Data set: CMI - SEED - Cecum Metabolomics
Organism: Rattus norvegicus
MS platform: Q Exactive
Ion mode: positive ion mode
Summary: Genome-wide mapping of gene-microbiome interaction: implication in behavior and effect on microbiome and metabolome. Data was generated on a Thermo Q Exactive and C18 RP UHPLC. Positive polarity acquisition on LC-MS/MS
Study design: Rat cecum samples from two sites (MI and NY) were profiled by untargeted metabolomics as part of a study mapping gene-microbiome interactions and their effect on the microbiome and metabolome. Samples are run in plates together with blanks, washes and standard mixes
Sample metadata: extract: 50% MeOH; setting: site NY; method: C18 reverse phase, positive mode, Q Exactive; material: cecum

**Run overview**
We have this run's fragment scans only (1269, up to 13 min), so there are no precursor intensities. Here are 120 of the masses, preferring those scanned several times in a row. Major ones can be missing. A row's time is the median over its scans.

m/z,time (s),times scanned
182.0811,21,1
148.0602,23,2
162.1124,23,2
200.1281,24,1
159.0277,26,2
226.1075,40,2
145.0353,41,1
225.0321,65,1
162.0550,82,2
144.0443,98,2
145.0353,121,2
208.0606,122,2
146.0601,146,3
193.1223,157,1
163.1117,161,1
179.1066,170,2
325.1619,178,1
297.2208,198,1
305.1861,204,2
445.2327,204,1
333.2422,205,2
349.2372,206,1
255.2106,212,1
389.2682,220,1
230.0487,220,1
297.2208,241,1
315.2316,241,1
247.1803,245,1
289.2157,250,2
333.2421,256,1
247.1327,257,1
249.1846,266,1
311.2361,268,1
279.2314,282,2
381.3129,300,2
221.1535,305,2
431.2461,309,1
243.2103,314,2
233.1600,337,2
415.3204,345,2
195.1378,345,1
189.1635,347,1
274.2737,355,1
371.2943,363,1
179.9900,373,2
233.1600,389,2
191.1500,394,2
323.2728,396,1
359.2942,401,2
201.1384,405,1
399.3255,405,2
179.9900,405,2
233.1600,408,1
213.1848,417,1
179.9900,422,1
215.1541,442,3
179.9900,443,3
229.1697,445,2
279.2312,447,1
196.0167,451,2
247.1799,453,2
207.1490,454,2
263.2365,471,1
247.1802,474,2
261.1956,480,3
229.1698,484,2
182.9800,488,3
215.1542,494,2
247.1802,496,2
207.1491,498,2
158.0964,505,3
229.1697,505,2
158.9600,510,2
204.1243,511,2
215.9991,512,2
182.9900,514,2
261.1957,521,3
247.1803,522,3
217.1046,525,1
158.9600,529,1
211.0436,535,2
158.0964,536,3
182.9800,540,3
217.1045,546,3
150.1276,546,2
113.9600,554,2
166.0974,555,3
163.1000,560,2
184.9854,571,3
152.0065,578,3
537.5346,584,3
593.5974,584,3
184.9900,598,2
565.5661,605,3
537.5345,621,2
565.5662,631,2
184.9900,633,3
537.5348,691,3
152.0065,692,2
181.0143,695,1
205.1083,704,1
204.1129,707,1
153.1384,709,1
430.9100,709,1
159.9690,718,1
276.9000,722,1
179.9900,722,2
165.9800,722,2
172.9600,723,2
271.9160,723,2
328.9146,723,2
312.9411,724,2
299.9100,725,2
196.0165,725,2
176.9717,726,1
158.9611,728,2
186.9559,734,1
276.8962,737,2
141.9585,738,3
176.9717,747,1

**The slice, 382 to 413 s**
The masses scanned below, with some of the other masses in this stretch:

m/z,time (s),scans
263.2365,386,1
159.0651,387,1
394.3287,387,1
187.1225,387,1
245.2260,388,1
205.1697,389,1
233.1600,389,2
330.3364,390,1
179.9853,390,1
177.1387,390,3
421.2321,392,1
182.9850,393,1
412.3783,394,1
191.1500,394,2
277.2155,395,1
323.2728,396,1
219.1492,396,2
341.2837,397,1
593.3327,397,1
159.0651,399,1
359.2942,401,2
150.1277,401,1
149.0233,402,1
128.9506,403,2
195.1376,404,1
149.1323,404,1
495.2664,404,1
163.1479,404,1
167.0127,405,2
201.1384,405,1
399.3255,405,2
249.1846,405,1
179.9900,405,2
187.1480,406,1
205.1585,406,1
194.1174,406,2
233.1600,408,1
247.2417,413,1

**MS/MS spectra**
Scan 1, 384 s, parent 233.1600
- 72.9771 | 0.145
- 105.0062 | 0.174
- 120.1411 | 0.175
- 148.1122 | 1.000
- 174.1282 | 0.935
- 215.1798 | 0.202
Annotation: Unknown.

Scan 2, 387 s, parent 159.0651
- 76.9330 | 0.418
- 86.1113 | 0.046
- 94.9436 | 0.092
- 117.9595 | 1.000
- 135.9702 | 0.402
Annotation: Reads as inorganic or metal-containing ion.

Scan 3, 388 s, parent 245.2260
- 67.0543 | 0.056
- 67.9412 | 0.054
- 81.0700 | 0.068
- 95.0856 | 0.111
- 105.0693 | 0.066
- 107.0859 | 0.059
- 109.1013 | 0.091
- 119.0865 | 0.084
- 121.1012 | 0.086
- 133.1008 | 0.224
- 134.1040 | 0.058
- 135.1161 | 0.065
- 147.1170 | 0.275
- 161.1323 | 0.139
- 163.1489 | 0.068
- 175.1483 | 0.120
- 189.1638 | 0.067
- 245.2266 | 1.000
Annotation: Ion formula C18H29+; adduct and structure open.
Peaks:
  245.2266: C18H29+ precursor
  189.1638: C14H21+ loss of C4H8
  175.1483: C13H19+ loss of C5H10
  163.1489: C12H19+ loss of C6H10
  161.1323: C12H17+ loss of C6H12
  147.1170: C11H15+ loss of C7H14
  135.1161: C10H15+
  133.1008: C10H13+
  121.1012: C9H13+
  109.1013: C8H13+
  107.0859: C8H11+
  105.0693: C8H9+
  95.0856: C7H11+
  81.0700: C6H9+
  67.0543: C5H7+

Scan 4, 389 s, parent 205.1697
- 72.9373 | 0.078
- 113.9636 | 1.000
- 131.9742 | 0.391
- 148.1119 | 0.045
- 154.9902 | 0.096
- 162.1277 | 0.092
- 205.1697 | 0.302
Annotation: Ion formula probably C13H21N2+. This spectrum alone may not be enough to confirm it. Some main peaks are unassigned, so the spectrum may be mixed.

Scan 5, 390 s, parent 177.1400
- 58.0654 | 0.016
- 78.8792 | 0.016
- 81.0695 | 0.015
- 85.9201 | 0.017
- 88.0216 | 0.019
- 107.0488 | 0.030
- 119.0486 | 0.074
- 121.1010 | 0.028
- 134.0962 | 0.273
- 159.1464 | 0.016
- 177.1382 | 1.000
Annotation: By mass alone: 134.0962 C9H12N+, 121.1010 C9H13+, 81.0695 C6H9+, 58.0654 C3H8N+.

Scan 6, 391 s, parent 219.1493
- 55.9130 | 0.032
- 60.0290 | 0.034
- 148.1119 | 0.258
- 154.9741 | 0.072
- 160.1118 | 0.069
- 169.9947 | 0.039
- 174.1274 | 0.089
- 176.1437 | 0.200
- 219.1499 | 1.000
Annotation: C13H19N2O+; most likely C13H18N2O as [M+H]+. No structure assigned.
Peaks:
  219.1499: C13H19N2O+ precursor
  176.1437: C12H18N+ loss of HNCO
  174.1274: C12H16N+ loss of CH3NO
  160.1118: C11H14N+ loss of C2H5NO
  148.1119: C10H14N+ loss of C3H5NO

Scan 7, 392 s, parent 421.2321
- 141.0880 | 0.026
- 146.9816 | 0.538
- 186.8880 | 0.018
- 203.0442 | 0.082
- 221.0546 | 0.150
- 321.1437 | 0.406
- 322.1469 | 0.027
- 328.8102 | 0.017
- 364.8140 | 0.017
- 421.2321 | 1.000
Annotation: C18H39NaO7P+; most likely C18H39O7P as [M+Na]+. No structure assigned.
Peaks:
  421.2321: C18H39NaO7P+ precursor
  321.1437: C12H27NaO6P+
  221.0546: C6H15NaO5P+
  203.0442: C6H13NaO4P+
  146.9816: C2H5NaO4P+
  141.0880: C6H14NaO2+
Chance of each structure for C18H39O7P [M+Na]+:
  Tri(butoxyethyl)phosphate, CCCCOCCOP(=O)(OCCOCCCC)OCCOCCCC: 0.17
  other: 0.83

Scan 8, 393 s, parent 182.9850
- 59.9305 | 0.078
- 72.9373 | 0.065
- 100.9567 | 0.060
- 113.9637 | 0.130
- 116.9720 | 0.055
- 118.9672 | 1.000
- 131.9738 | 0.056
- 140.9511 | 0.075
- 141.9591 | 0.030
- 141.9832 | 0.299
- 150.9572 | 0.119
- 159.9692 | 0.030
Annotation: Reads as inorganic or metal-containing ion.

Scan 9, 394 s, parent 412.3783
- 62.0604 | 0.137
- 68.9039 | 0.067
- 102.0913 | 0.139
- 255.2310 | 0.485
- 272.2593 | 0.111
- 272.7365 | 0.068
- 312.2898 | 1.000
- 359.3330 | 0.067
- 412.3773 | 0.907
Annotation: C25H50NO3+; most likely C25H49NO3 as [M+H]+. No structure assigned. Class: Fatty Acyls.
Peaks:
  412.3773: C25H50NO3+ precursor
  312.2898: C19H38NO2+
  272.2593: C16H34NO2+
  255.2310: C16H31O2+
  102.0913: C5H12NO+
  62.0604: C2H8NO+
Chance of each structure for C25H49NO3 [M+H]+:
  CCCCCCCCCCCCCC(=O)OCCN1C(C)(C)CC(O)CC1(C)C (in silico): 0.18
  other: 0.82

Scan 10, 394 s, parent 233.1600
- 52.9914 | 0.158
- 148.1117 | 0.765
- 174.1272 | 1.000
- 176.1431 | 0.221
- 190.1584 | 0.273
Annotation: No confident match or formula.

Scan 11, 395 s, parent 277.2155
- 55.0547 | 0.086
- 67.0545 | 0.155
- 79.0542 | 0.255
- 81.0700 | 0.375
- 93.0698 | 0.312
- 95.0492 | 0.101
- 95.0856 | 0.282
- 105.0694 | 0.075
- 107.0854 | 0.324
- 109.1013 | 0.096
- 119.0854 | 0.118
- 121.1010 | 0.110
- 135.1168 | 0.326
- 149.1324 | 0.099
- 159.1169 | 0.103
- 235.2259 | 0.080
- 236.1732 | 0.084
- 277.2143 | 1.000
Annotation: C18H28O2, [M+H]+: FA 18:4 or an isomer (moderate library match). The chain is known only by its carbons and double bonds. Compound class: fatty acid.
Peaks:
  277.2143: C18H29O2+ precursor
  149.1324: C11H17+
  135.1168: C10H15+
  121.1010: C9H13+
  119.0854: C9H11+
  109.1013: C8H13+
  107.0854: C8H11+
  105.0694: C8H9+
  95.0856: C7H11+
  93.0698: C7H9+
  81.0700: C6H9+
  79.0542: C6H7+
  67.0545: C5H7+
  55.0547: C4H7+

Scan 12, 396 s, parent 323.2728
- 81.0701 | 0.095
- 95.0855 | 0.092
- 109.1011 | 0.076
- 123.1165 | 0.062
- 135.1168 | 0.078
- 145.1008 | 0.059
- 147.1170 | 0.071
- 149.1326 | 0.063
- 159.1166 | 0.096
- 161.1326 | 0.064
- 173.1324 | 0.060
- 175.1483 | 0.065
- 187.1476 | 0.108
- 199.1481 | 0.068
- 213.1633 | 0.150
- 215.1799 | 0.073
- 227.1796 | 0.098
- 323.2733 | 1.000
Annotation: Ion formula C24H35+; adduct and structure open.
Peaks:
  323.2733: C24H35+ precursor
  227.1796: C17H23+ loss of C7H12
  215.1799: C16H23+
  213.1633: C16H21+
  199.1481: C15H19+
  187.1476: C14H19+
  175.1483: C13H19+
  173.1324: C13H17+
  161.1326: C12H17+
  159.1166: C12H15+
  149.1326: C11H17+
  147.1170: C11H15+
  145.1008: C11H13+
  135.1168: C10H15+
  123.1165: C9H15+
  109.1011: C8H13+
  95.0855: C7H11+
  81.0701: C6H9+

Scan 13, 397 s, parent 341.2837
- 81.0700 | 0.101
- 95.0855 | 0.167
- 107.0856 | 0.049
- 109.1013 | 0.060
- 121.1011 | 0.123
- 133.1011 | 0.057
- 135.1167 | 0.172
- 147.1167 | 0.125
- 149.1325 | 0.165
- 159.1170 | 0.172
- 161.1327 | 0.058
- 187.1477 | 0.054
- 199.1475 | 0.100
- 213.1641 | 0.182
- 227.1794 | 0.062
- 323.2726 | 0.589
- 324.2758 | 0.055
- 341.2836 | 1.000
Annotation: C24H37O+; most likely C24H40O3 as [M+H-2H2O]+. No structure assigned.
Peaks:
  341.2836: C24H37O+ precursor
  323.2726: C24H35+ loss of H2O
  227.1794: C17H23+
  213.1641: C16H21+
  199.1475: C15H19+
  187.1477: C14H19+
  161.1327: C12H17+
  159.1170: C12H15+
  149.1325: C11H17+
  147.1167: C11H15+
  135.1167: C10H15+
  133.1011: C10H13+
  121.1011: C9H13+
  109.1013: C8H13+
  107.0856: C8H11+
  95.0855: C7H11+
  81.0700: C6H9+
Chance of each structure:
  CC(CCC=O)C1CCC2C3C(O)CC4CCCCC4(C)C3CC(O)C12C as [M+H-2H2O]+: 0.06
  CC(CCC=O)C1CCC2C3CCC4CC(=O)CCC4(C)C3CCC12C as [M+H-H2O]+: 0.05
  Lithocholic acid, CC(CCC(=O)O)C1CCC2C3CCC4CC(O)CCC4(C)C3CCC12C as [M+H-2H2O]+: 0.04
  CC(CCC=O)C1CCC2C3CC(O)C4CC(O)CCC4(C)C3CCC12C as [M+H-2H2O]+: 0.03
  other: 0.82

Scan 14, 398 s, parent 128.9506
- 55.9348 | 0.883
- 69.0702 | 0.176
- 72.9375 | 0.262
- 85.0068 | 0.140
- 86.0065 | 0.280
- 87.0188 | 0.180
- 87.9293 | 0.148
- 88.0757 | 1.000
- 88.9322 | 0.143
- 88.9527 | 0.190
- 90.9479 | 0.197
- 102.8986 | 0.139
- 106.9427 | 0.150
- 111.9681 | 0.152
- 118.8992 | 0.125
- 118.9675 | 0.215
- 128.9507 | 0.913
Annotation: Reads as iron adduct ion (FeC2H3NO2+). This scan alone may not settle the call.

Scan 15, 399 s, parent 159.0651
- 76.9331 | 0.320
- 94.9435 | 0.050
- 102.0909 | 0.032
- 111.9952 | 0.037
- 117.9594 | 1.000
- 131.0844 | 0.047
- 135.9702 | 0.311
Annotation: Reads as inorganic or metal-containing ion.

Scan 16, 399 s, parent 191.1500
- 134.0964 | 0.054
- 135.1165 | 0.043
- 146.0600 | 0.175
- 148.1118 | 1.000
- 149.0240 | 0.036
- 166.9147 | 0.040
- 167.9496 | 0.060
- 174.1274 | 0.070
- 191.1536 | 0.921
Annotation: No confident match or formula.

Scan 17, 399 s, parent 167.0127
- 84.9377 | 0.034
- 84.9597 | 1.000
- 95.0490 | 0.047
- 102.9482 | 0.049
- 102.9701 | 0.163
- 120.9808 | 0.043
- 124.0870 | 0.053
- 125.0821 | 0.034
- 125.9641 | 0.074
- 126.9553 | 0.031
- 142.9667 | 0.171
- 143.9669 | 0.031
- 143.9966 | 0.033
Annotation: Reads as inorganic or metal-containing ion.

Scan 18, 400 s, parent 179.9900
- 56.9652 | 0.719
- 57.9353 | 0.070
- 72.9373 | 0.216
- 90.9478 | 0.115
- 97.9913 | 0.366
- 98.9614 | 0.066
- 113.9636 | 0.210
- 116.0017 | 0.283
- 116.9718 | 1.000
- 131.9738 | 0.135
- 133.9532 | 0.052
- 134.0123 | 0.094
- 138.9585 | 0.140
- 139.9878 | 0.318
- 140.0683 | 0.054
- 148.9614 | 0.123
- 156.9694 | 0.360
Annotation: Reads as inorganic or metal-containing ion.

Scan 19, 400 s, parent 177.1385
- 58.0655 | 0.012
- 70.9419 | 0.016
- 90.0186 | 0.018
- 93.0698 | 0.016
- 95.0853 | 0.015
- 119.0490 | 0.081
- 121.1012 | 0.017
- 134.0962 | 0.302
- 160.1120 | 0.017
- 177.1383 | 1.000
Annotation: C11H17N2+; most likely C11H16N2 as [M+H]+. No structure assigned.
Peaks:
  177.1383: C11H17N2+ precursor
  160.1120: C11H14N+ loss of NH3
  134.0962: C9H12N+ loss of C2H5N
  121.1012: C9H13+ loss of C2H4N2
  95.0853: C7H11+ loss of C4H6N2
  93.0698: C7H9+ loss of C4H8N2
  58.0655: C3H8N+
Chance of each structure for C11H16N2 [M+H]+:
  1-(3-Methylphenyl)piperazine, Cc1cccc(N2CCNCC2)c1: 0.20
  1-(4-methylphenyl)piperazine, Cc1ccc(N2CCNCC2)cc1: 0.05
  Ortho-Methylphenylpiperazine, Cc1ccccc1N1CCNCC1: 0.03
  1-methyl-3-phenylpiperazine, CN1CCNC(c2ccccc2)C1: 0.03
  other: 0.69

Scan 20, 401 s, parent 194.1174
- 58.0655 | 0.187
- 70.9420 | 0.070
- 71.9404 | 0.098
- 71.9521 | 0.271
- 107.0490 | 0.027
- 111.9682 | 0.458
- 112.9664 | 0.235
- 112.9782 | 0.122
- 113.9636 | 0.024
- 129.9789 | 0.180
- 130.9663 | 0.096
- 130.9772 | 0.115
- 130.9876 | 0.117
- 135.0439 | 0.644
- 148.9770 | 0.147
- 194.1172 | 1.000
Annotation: C11H16NO2+; most likely C11H16NO2 as [M]+. No structure assigned.

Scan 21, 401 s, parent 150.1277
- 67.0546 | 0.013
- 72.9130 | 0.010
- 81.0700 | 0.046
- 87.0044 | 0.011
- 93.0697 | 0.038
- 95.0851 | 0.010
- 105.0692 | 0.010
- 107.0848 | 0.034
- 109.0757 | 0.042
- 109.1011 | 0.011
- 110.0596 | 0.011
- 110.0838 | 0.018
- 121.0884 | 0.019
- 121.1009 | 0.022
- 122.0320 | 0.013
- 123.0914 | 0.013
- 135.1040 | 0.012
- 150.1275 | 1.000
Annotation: Ion formula C10H16N+; adduct and structure open.
Peaks:
  150.1275: C10H16N+ precursor
  135.1040: C9H13N+•
  121.1009: C9H13+ loss of CH3N
  121.0884: C8H11N+•
  109.1011: C8H13+ loss of C2H3N
  107.0848: C8H11+ loss of C2H5N
  105.0692: C8H9+ loss of C2H7N
  95.0851: C7H11+ loss of C3H5N
  93.0697: C7H9+ loss of C3H7N
  81.0700: C6H9+ loss of C4H7N
  67.0546: C5H7+ loss of C5H9N

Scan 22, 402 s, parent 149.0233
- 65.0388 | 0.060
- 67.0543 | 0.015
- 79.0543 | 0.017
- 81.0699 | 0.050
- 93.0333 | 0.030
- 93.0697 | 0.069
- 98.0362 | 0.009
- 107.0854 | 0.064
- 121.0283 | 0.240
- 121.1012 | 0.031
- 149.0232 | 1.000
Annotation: Ion formula C8H5O3+; adduct and structure open.
Peaks:
  149.0232: C8H5O3+ precursor
  121.0283: C7H5O2+ loss of CO
  93.0333: C6H5O+ loss of C2O2
  65.0388: C5H5+ loss of C3O3

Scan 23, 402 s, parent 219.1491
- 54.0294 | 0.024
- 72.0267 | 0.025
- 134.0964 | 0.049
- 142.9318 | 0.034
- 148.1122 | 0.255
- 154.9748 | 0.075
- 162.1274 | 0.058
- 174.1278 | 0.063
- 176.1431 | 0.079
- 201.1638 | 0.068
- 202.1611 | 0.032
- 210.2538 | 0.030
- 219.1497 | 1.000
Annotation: C13H19N2O+; most likely C13H18N2O as [M+H]+. No structure assigned.
Peaks:
  219.1497: C13H19N2O+ precursor
  176.1431: C12H18N+ loss of HNCO
  174.1278: C12H16N+ loss of CH3NO
  162.1274: C11H16N+ loss of C2H3NO
  148.1122: C10H14N+ loss of C3H5NO
  134.0964: C9H12N+ loss of C4H7NO

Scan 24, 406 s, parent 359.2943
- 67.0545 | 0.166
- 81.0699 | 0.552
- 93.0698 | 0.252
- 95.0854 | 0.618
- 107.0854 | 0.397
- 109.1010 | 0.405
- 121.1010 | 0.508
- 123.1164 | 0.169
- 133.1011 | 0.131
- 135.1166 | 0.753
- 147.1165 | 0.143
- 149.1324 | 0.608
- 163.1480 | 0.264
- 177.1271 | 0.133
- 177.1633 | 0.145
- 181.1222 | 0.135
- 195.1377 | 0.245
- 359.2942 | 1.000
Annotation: Appears at about the same time as scan 13, and together they fit one molecule, C24H40O3, as [M+H-2H2O]+ there and [M+H-H2O]+ here. Level 2: Lithocholic acid | C24H40O3 | [M+H-H2O]+ | C12(C)CCC(O)CC1CCC1C2CCC2(C)C(C(C)CCC(=O)O)CCC12.
Peaks:
  359.2942: C24H39O2+ precursor
  195.1377: C12H19O2+
  181.1222: C11H17O2+
  177.1633: C13H21+
  177.1271: C12H17O+
  163.1480: C12H19+
  149.1324: C11H17+
  147.1165: C11H15+
  135.1166: C10H15+
  133.1011: C10H13+
  123.1164: C9H15+
  121.1010: C9H13+
  109.1010: C8H13+
  107.0854: C8H11+
  95.0854: C7H11+
  93.0698: C7H9+
  81.0699: C6H9+
  67.0545: C5H7+

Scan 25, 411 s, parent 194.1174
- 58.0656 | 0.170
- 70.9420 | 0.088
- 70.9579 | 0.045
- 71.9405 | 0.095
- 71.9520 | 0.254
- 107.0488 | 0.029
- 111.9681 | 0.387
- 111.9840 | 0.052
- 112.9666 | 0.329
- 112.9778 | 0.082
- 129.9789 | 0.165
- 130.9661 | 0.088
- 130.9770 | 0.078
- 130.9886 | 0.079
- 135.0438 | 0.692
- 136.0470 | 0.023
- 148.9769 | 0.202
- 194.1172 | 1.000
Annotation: C11H16NO2+; most likely C11H16NO2 as [M]+. No structure assigned.

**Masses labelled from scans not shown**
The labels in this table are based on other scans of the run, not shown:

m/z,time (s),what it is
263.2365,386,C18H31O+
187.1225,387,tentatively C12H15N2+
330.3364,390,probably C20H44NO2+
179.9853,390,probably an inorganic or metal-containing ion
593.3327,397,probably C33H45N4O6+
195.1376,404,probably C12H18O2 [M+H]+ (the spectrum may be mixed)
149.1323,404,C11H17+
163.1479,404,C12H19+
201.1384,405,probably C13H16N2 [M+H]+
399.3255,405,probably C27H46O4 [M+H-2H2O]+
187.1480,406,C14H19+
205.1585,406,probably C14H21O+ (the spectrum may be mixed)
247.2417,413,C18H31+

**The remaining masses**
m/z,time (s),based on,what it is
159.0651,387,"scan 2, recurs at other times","probably an inorganic or metal-containing ion (perhaps background, or a peak's tail)"
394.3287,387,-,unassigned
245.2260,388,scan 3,C18H29+
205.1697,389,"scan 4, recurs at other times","tentatively C13H21N2+ (the spectrum may be mixed) (perhaps background, or a peak's tail)"
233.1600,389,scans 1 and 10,unassigned
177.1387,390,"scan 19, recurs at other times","probably C11H16N2 [M+H]+ (perhaps background, or a peak's tail)"
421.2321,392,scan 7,probably C18H39O7P [M+Na]+
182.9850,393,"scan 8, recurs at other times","probably an inorganic or metal-containing ion (perhaps background, or a peak's tail)"
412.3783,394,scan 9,probably C25H49NO3 [M+H]+
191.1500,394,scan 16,unassigned
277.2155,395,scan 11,"tentatively FA 18:4 or an isomer, C18H28O2 [M+H]+"
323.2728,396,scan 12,C24H35+
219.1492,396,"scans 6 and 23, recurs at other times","probably C13H18N2O [M+H]+ (perhaps background, or a peak's tail)"
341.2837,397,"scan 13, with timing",probably [M+H-2H2O]+ of the molecule that gives 359.2942 (putatively Lithocholic acid)
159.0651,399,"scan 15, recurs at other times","probably an inorganic or metal-containing ion (perhaps background, or a peak's tail)"
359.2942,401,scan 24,"putatively Lithocholic acid, C24H40O3 [M+H-H2O]+"
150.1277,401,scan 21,C10H16N+
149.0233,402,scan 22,C8H5O3+
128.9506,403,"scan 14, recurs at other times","probably an iron adduct ion (perhaps background, or a peak's tail)"
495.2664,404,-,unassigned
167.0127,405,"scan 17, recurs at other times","probably an inorganic or metal-containing ion (perhaps background, or a peak's tail)"
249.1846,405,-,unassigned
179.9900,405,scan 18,probably an inorganic or metal-containing ion
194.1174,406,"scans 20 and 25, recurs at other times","probably C11H16NO2 [M]+ (perhaps background, or a peak's tail)"
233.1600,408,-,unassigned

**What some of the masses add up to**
- At 401 s, 2 masses probably come from one molecule, putatively Lithocholic acid (C24H40O3): 359.2942 [M+H-H2O]+ and 341.2837 [M+H-2H2O]+.